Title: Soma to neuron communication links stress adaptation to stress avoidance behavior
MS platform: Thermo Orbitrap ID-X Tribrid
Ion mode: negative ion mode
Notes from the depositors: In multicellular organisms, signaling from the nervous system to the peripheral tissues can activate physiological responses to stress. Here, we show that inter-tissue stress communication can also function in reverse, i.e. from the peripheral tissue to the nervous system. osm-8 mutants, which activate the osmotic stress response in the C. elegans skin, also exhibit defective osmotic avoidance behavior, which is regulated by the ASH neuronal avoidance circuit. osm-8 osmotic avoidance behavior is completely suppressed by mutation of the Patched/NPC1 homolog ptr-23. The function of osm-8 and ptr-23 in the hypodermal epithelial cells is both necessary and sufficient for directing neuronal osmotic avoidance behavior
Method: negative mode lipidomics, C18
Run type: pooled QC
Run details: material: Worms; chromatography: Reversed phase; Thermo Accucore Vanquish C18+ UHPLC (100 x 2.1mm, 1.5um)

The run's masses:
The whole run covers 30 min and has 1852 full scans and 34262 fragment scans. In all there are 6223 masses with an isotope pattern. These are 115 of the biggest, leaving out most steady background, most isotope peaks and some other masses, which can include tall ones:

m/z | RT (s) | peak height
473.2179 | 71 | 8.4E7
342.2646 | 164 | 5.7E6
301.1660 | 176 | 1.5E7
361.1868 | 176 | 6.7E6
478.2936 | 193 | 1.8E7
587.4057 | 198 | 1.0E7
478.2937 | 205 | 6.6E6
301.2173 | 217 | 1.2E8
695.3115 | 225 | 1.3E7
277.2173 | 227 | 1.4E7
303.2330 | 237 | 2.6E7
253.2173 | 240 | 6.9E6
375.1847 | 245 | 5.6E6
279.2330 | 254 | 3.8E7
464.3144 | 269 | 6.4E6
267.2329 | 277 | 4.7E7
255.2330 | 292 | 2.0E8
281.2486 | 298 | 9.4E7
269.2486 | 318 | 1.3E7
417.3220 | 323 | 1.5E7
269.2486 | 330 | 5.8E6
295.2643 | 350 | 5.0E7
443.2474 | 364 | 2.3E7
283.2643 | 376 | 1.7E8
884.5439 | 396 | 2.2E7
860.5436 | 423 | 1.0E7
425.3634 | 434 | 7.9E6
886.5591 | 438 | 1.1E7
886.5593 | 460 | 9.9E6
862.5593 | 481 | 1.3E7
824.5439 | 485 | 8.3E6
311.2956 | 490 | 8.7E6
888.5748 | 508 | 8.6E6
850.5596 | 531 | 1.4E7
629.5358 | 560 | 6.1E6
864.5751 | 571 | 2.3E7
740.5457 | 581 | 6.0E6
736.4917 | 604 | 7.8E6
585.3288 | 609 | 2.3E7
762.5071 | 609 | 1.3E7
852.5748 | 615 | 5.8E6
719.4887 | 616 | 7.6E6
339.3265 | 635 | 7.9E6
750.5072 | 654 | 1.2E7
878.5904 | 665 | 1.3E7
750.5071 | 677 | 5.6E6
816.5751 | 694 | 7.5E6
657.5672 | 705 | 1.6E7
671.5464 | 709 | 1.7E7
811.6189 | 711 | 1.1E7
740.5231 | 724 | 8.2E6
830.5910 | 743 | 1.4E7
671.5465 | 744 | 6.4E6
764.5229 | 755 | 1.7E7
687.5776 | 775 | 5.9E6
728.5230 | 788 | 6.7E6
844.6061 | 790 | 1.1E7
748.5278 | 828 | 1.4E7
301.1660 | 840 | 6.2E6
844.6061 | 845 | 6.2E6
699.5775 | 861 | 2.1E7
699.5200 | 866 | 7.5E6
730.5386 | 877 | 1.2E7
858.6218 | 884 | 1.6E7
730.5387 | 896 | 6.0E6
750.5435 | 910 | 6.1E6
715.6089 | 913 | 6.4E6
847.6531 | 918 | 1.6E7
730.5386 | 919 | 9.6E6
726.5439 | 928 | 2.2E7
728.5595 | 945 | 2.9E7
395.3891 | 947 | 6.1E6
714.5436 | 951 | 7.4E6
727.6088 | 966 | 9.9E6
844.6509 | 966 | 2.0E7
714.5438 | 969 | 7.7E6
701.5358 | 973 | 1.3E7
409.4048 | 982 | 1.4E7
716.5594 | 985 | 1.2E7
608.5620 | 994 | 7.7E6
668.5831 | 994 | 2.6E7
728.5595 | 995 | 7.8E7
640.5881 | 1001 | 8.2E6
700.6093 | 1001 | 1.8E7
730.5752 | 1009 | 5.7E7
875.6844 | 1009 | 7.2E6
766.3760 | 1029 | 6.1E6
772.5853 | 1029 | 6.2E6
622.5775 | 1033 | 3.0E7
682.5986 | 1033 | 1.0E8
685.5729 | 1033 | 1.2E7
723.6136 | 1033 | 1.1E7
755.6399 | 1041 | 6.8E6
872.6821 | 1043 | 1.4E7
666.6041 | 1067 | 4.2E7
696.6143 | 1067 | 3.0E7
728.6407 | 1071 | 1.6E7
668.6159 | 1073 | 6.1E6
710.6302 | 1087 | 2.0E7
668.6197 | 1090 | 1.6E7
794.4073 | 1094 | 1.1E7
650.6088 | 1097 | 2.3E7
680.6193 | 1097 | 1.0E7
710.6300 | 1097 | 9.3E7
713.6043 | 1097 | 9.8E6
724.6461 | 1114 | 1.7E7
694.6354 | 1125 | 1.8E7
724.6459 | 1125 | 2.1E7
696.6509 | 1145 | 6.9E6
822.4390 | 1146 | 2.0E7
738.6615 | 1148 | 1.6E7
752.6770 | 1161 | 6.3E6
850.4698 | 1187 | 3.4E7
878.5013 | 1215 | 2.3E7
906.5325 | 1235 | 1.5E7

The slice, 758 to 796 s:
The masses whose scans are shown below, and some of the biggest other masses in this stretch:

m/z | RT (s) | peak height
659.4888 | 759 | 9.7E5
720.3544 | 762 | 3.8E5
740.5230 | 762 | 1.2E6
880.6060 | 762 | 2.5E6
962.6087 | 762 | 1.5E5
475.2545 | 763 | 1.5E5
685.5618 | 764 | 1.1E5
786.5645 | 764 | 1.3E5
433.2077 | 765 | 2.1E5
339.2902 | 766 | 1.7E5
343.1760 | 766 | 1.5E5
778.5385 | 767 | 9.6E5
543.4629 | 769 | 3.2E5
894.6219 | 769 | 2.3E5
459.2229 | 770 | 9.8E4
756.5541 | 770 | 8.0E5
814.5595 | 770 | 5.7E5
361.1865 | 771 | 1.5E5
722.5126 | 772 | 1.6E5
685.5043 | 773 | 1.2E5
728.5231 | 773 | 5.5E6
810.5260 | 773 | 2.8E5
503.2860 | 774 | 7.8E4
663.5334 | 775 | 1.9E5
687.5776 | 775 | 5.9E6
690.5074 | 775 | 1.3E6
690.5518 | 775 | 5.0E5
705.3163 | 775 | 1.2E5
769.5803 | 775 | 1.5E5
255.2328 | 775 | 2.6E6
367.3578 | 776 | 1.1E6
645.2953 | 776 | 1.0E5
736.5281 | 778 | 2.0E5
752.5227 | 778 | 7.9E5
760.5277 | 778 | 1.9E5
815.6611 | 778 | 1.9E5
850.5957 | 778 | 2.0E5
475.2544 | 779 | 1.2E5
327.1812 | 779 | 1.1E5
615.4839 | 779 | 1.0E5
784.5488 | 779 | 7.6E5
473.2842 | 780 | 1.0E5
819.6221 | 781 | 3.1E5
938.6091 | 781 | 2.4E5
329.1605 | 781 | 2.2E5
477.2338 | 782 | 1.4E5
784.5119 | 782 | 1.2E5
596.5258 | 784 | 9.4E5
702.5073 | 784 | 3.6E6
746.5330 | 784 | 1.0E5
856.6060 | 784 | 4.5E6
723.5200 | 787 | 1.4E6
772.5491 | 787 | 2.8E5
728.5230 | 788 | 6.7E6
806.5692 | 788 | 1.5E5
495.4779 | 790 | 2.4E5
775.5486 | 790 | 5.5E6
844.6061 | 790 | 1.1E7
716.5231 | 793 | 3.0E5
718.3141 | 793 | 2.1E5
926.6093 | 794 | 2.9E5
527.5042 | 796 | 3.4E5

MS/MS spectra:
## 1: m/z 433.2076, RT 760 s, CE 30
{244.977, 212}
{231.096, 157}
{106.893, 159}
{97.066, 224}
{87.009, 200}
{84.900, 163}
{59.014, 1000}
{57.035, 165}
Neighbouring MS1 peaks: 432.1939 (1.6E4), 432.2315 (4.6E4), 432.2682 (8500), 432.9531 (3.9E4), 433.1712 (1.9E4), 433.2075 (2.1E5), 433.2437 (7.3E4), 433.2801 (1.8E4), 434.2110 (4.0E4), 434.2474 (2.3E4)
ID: The ion is C20H33O10-. A better scan would help confirm this.
Fragment ions:
  57.035 C3H5O-
  59.014 C2H3O2-
  87.009 C3H3O3-
  97.066 C6H9O-

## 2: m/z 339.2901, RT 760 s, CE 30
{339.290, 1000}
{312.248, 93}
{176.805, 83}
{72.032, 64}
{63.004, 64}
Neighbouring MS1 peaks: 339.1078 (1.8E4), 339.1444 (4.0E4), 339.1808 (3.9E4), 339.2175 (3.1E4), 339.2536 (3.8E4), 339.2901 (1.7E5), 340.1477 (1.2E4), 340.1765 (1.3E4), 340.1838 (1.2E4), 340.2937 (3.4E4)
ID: Ion formula probably C21H39O3-.

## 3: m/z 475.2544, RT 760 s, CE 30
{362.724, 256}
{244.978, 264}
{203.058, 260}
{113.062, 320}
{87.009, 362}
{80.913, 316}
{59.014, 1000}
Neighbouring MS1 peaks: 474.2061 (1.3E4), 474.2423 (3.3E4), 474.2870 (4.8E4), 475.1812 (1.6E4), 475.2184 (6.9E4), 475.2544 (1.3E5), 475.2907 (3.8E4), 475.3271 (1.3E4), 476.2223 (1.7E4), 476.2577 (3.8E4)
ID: The ion is C23H39O10-. A better scan would help confirm this. The spectrum may be mixed.
Fragment ions:
  59.014 C2H3O2-
  87.009 C3H3O3-
  113.062 C6H9O2-

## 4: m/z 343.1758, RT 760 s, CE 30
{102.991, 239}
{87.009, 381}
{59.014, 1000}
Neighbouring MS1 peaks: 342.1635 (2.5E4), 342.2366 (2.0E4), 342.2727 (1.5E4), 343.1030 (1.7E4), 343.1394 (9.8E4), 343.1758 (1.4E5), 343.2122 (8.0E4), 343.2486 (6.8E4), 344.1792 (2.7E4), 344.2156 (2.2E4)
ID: Ion formula probably C17H27O7-. The spectrum may be mixed.
Fragment ions:
  59.014 C2H3O2-
  87.009 C3H3O3-

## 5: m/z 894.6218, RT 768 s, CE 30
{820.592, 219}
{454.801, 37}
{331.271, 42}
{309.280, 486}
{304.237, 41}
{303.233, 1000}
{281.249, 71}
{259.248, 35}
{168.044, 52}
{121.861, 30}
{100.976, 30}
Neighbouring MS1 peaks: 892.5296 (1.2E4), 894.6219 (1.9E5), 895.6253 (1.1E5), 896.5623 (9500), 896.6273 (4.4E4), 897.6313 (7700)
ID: Likely formula C48H86NO8P ([M+CH3COO]-, ion C50H89NO10P-).
Fragment ions:
  168.044 C4H11NO4P-
  281.249 C18H33O2-
  303.233 C20H31O2-
  309.280 C20H37O2-

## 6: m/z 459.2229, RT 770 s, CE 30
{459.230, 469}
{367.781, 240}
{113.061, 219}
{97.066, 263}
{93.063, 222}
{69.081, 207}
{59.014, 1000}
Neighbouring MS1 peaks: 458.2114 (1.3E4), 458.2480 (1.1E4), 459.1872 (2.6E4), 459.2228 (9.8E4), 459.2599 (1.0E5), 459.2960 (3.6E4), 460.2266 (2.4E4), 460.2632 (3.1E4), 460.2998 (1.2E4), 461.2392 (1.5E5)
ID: The ion is C22H35O10-.
Fragment ions:
  59.014 C2H3O2-
  97.066 C6H9O-
  113.061 C6H9O2-

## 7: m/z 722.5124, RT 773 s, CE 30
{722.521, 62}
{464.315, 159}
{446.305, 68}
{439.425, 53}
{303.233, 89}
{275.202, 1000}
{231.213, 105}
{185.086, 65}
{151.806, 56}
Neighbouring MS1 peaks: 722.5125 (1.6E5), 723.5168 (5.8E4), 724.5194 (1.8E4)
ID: Likely formula C41H74NO7P ([M-H]-, ion C41H73NO7P-).
Fragment ions:
  275.202 C18H27O2-
  303.233 C20H31O2-
  446.305 C23H45NO5P-
  464.315 C23H47NO6P-
  722.521 C41H73NO7P- (precursor)

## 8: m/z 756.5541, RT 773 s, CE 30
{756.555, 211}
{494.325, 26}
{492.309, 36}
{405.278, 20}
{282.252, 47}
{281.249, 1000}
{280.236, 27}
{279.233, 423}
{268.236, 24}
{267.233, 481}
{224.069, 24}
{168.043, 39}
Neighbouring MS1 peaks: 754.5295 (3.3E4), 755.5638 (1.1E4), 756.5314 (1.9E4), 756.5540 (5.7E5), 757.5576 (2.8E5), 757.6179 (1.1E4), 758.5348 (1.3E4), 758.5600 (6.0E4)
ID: The ion is C42H79NO8P-.
Fragment ions:
  267.233 C17H31O2-
  279.233 C18H31O2-
  281.249 C18H33O2-
  756.555 C42H79NO8P- (precursor)

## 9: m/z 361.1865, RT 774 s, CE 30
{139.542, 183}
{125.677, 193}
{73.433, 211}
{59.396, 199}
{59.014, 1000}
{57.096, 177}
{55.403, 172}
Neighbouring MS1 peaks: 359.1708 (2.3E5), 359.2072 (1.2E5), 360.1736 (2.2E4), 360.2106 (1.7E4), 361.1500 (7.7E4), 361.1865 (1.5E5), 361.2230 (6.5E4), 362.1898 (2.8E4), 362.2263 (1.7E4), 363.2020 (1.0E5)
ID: The ion is C17H29O8-. A better scan would help confirm this. Much of the strong signal is not assigned to this ion.

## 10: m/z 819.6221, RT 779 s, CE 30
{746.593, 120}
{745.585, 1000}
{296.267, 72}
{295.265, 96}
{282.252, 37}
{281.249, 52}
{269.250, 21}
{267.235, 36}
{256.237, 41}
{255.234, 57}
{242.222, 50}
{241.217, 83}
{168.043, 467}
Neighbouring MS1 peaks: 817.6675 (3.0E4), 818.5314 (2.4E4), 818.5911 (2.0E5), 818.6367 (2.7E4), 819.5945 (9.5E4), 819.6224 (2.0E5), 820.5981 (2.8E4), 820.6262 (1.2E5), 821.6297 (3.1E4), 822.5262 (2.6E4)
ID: Ion formula probably C44H88N2O9P-.
Fragment ions:
  168.043 C4H11NO4P-
  241.217 C15H29O2-
  255.234 C16H31O2-
  281.249 C18H33O2-
  295.265 C19H35O2-
  745.585 C41H82N2O7P- loss of C3H6O2

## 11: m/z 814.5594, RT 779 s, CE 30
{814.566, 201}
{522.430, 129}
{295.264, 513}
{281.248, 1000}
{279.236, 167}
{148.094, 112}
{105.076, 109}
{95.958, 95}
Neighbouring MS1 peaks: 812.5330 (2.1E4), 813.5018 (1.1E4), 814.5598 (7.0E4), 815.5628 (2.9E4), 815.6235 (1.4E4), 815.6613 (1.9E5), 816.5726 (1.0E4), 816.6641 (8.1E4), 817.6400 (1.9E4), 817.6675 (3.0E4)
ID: Ion formula probably C44H81NO10P-. Class: Glycerophospholipids.
Fragment ions:
  281.248 C18H33O2-
  295.264 C19H35O2-
  522.430 C28H61NO5P-
  814.566 C44H81NO10P- (precursor)

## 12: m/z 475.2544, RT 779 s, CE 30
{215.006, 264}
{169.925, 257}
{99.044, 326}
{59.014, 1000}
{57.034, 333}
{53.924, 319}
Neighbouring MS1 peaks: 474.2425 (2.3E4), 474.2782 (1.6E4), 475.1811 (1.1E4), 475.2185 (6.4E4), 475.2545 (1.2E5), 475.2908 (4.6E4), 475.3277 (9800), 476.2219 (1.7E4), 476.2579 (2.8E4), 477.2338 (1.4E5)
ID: Ion formula probably C23H39O10-. A better scan would help confirm this. The spectrum may be mixed.
Fragment ions:
  57.034 C3H5O-
  59.014 C2H3O2-
  99.044 C5H7O2-

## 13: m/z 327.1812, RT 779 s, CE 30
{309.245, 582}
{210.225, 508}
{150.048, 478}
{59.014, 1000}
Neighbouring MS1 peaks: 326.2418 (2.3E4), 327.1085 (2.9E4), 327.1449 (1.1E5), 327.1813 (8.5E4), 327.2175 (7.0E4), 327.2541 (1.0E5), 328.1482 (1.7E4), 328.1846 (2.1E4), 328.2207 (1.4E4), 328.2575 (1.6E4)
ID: Ion formula probably C17H27O6-. A better scan would help confirm this. The spectrum may be mixed.
Fragment ions:
  59.014 C2H3O2-

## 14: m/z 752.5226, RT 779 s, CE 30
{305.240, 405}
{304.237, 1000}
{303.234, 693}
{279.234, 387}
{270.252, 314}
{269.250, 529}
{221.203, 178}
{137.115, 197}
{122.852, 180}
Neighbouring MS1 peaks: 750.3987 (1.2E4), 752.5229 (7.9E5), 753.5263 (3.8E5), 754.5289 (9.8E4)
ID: The ion is C42H75NO8P-. A better scan would help confirm this.

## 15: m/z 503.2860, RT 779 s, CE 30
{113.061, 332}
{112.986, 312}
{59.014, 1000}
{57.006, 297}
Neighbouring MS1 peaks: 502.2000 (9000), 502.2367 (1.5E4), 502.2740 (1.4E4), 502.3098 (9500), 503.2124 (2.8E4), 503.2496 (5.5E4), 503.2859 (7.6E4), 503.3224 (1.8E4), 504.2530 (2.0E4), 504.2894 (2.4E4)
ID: Ion formula probably C25H43O10-. Another ion of the same compound would help confirm this. The spectrum may be mixed.
Fragment ions:
  59.014 C2H3O2-
  113.061 C6H9O2-

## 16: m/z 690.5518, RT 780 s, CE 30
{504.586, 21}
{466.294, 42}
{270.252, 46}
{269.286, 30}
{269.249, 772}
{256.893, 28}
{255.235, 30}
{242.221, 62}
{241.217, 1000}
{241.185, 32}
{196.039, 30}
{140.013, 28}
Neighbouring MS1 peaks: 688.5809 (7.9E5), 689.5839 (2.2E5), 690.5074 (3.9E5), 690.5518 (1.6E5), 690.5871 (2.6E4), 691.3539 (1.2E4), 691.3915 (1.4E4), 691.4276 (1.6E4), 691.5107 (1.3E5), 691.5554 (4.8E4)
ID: Ranked ion formulas (unconfirmed): C38H76NO9- 0.82. The first would be C36H73NO7 as [M+CH3COO]-. If C38H76NO9-: peaks explained: 269.249 C17H33O2-, 241.217 C15H29O2-. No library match. The spectrum may be mixed.

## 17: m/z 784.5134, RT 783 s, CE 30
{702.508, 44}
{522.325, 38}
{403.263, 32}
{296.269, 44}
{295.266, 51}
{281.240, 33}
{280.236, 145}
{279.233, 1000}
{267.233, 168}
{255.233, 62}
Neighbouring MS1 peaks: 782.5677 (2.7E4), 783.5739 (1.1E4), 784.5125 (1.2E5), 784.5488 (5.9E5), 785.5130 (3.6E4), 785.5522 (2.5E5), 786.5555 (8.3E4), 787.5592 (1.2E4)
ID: Likely formula C42H76NO10P ([M-H]-, ion C42H75NO10P-). Class: Glycerophospholipids.
Fragment ions:
  255.233 C16H31O2-
  267.233 C17H31O2-
  279.233 C18H31O2-
  702.508 C38H73NO8P- loss of C4H2O2

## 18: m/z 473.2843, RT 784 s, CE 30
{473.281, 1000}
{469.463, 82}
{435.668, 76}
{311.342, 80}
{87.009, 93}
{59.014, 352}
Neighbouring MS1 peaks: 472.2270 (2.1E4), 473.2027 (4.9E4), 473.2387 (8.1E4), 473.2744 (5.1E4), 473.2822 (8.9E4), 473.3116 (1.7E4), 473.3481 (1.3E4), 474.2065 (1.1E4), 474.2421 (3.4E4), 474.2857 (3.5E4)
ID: Formula: undetermined. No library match. The spectrum may be mixed.

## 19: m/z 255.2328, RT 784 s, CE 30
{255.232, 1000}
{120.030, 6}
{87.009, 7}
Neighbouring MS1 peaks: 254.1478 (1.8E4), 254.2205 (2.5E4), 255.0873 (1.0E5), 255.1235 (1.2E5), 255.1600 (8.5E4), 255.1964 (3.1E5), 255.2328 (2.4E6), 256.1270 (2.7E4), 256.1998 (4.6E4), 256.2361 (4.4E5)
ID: Ion formula probably C16H31O2-. A better scan would help confirm this.

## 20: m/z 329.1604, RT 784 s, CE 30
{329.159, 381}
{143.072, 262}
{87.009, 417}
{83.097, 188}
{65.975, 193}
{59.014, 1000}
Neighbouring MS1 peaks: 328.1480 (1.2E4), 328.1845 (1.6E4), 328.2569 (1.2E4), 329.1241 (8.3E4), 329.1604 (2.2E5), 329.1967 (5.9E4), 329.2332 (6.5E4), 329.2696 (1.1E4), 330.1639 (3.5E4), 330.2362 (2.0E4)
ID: Ion formula probably C16H25O7-. A better scan would help confirm this. The spectrum may be mixed.
Fragment ions:
  59.014 C2H3O2-
  87.009 C3H3O3-
  143.072 C7H11O3- loss of C9H14O4
  329.159 C16H25O7- (precursor)

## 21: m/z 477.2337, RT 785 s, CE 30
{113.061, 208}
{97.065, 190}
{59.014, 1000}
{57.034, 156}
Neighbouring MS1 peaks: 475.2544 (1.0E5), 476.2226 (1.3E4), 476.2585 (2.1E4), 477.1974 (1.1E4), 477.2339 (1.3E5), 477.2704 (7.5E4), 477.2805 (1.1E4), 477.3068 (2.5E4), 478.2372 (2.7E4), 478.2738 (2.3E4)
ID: Ion formula probably C22H37O11-. The spectrum may be mixed.
Fragment ions:
  57.034 C3H5O-
  59.014 C2H3O2-
  97.065 C6H9O-
  113.061 C6H9O2-

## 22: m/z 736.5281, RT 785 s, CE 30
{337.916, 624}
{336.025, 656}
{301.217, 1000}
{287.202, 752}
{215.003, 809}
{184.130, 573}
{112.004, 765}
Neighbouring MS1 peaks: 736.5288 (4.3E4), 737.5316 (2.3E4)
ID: Tentatively the lipid PC O-34:5 (C42H76NO7P, [M-H]-).

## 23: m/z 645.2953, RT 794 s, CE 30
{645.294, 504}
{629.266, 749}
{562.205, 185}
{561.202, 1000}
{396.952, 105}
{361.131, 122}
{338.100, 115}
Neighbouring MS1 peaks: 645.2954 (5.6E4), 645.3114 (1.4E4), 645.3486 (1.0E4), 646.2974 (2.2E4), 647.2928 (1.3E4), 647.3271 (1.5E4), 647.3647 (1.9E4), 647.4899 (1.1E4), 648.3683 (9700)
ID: Ranked ion formulas (unconfirmed): C32H45N4O8S- 0.13. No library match.

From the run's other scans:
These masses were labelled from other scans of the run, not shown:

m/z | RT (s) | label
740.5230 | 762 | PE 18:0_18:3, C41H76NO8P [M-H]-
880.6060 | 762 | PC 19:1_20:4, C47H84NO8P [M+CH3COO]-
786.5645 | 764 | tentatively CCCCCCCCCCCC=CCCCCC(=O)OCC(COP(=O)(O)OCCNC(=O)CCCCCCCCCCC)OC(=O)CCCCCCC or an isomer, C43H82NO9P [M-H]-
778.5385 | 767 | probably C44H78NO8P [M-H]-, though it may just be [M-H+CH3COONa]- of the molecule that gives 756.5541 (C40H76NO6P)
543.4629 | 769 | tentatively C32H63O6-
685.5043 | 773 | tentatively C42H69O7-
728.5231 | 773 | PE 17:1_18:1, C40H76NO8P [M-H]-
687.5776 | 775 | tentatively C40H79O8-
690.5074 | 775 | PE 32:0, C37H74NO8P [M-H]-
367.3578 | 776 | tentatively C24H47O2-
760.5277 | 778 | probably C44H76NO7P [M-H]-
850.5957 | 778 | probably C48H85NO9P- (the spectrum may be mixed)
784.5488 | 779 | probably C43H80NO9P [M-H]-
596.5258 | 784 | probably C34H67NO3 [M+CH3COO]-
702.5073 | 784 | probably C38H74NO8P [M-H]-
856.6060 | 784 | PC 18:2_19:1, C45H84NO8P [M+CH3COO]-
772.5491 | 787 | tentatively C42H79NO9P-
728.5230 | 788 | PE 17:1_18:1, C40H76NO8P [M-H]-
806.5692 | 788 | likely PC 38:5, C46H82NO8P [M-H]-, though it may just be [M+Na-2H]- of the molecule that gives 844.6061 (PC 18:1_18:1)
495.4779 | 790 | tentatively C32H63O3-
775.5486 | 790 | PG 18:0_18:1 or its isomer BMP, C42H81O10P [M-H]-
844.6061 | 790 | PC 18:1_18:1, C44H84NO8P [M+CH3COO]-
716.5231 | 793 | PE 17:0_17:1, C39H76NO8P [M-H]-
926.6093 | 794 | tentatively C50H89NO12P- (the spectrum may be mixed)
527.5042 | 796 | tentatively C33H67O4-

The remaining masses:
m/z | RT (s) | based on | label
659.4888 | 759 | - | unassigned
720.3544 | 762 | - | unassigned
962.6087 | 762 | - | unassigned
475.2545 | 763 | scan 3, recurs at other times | probably C23H39O10- (the spectrum may be mixed) (perhaps background, or a peak's tail)
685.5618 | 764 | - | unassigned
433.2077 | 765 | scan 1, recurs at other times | probably C20H33O10- (perhaps background, or a peak's tail)
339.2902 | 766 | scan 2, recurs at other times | tentatively C21H39O3- (perhaps background, or a peak's tail)
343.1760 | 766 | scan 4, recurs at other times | tentatively C17H27O7- (the spectrum may be mixed) (perhaps background, or a peak's tail)
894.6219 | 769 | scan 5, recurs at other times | probably C48H86NO8P [M+CH3COO]- (perhaps background, or a peak's tail)
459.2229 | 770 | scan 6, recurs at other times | C22H35O10- (perhaps background, or a peak's tail)
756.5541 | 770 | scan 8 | C42H79NO8P-
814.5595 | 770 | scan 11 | tentatively C44H81NO10P-
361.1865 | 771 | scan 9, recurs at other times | probably C17H29O8- (the spectrum may be mixed) (perhaps background, or a peak's tail)
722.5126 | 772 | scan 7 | probably C41H74NO7P [M-H]-
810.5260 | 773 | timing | probably [M-H+CH3COONa]- of the molecule that gives 728.5231 (PE 17:1_18:1)
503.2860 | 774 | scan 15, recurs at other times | tentatively C25H43O10- (the spectrum may be mixed) (perhaps background, or a peak's tail)
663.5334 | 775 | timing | probably [M+Cl]- of the molecule that gives 687.5776 (tentatively C38H76O6)
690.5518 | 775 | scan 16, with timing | probably [M+NO3]- of the molecule that gives 687.5776 (tentatively C38H76O6)
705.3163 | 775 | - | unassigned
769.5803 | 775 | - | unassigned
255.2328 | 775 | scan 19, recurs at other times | tentatively C16H31O2- (perhaps background, or a peak's tail)
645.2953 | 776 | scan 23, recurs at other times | unassigned (perhaps background, or a peak's tail)
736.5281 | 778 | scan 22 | tentatively PC O-34:5, C42H76NO7P [M-H]-
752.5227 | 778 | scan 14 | probably C42H75NO8P-
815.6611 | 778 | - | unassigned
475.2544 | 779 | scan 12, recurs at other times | tentatively C23H39O10- (the spectrum may be mixed) (perhaps background, or a peak's tail)
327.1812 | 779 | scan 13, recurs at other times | tentatively C17H27O6- (the spectrum may be mixed) (perhaps background, or a peak's tail)
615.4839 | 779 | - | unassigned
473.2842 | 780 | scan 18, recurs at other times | unassigned (perhaps background, or a peak's tail)
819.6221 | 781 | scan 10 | tentatively C44H88N2O9P-
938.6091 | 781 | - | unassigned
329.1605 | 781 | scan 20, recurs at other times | tentatively C16H25O7- (the spectrum may be mixed) (perhaps background, or a peak's tail)
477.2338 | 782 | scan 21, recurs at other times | tentatively C22H37O11- (the spectrum may be mixed) (perhaps background, or a peak's tail)
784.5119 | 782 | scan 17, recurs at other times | probably C42H76NO10P [M-H]- (perhaps background, or a peak's tail)
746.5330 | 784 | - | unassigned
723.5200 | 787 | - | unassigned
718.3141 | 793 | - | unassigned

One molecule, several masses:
- At 773 s, 2 masses probably come from one molecule, PE 17:1_18:1 (C40H76NO8P): 728.5231 [M-H]- and 810.5260 [M-H+CH3COONa]-.
- At 775 s, 3 masses probably come from one molecule, C38H76O6: 687.5776 [M+CH3COO]-, 663.5334 [M+Cl]- and 690.5518 [M+NO3]-.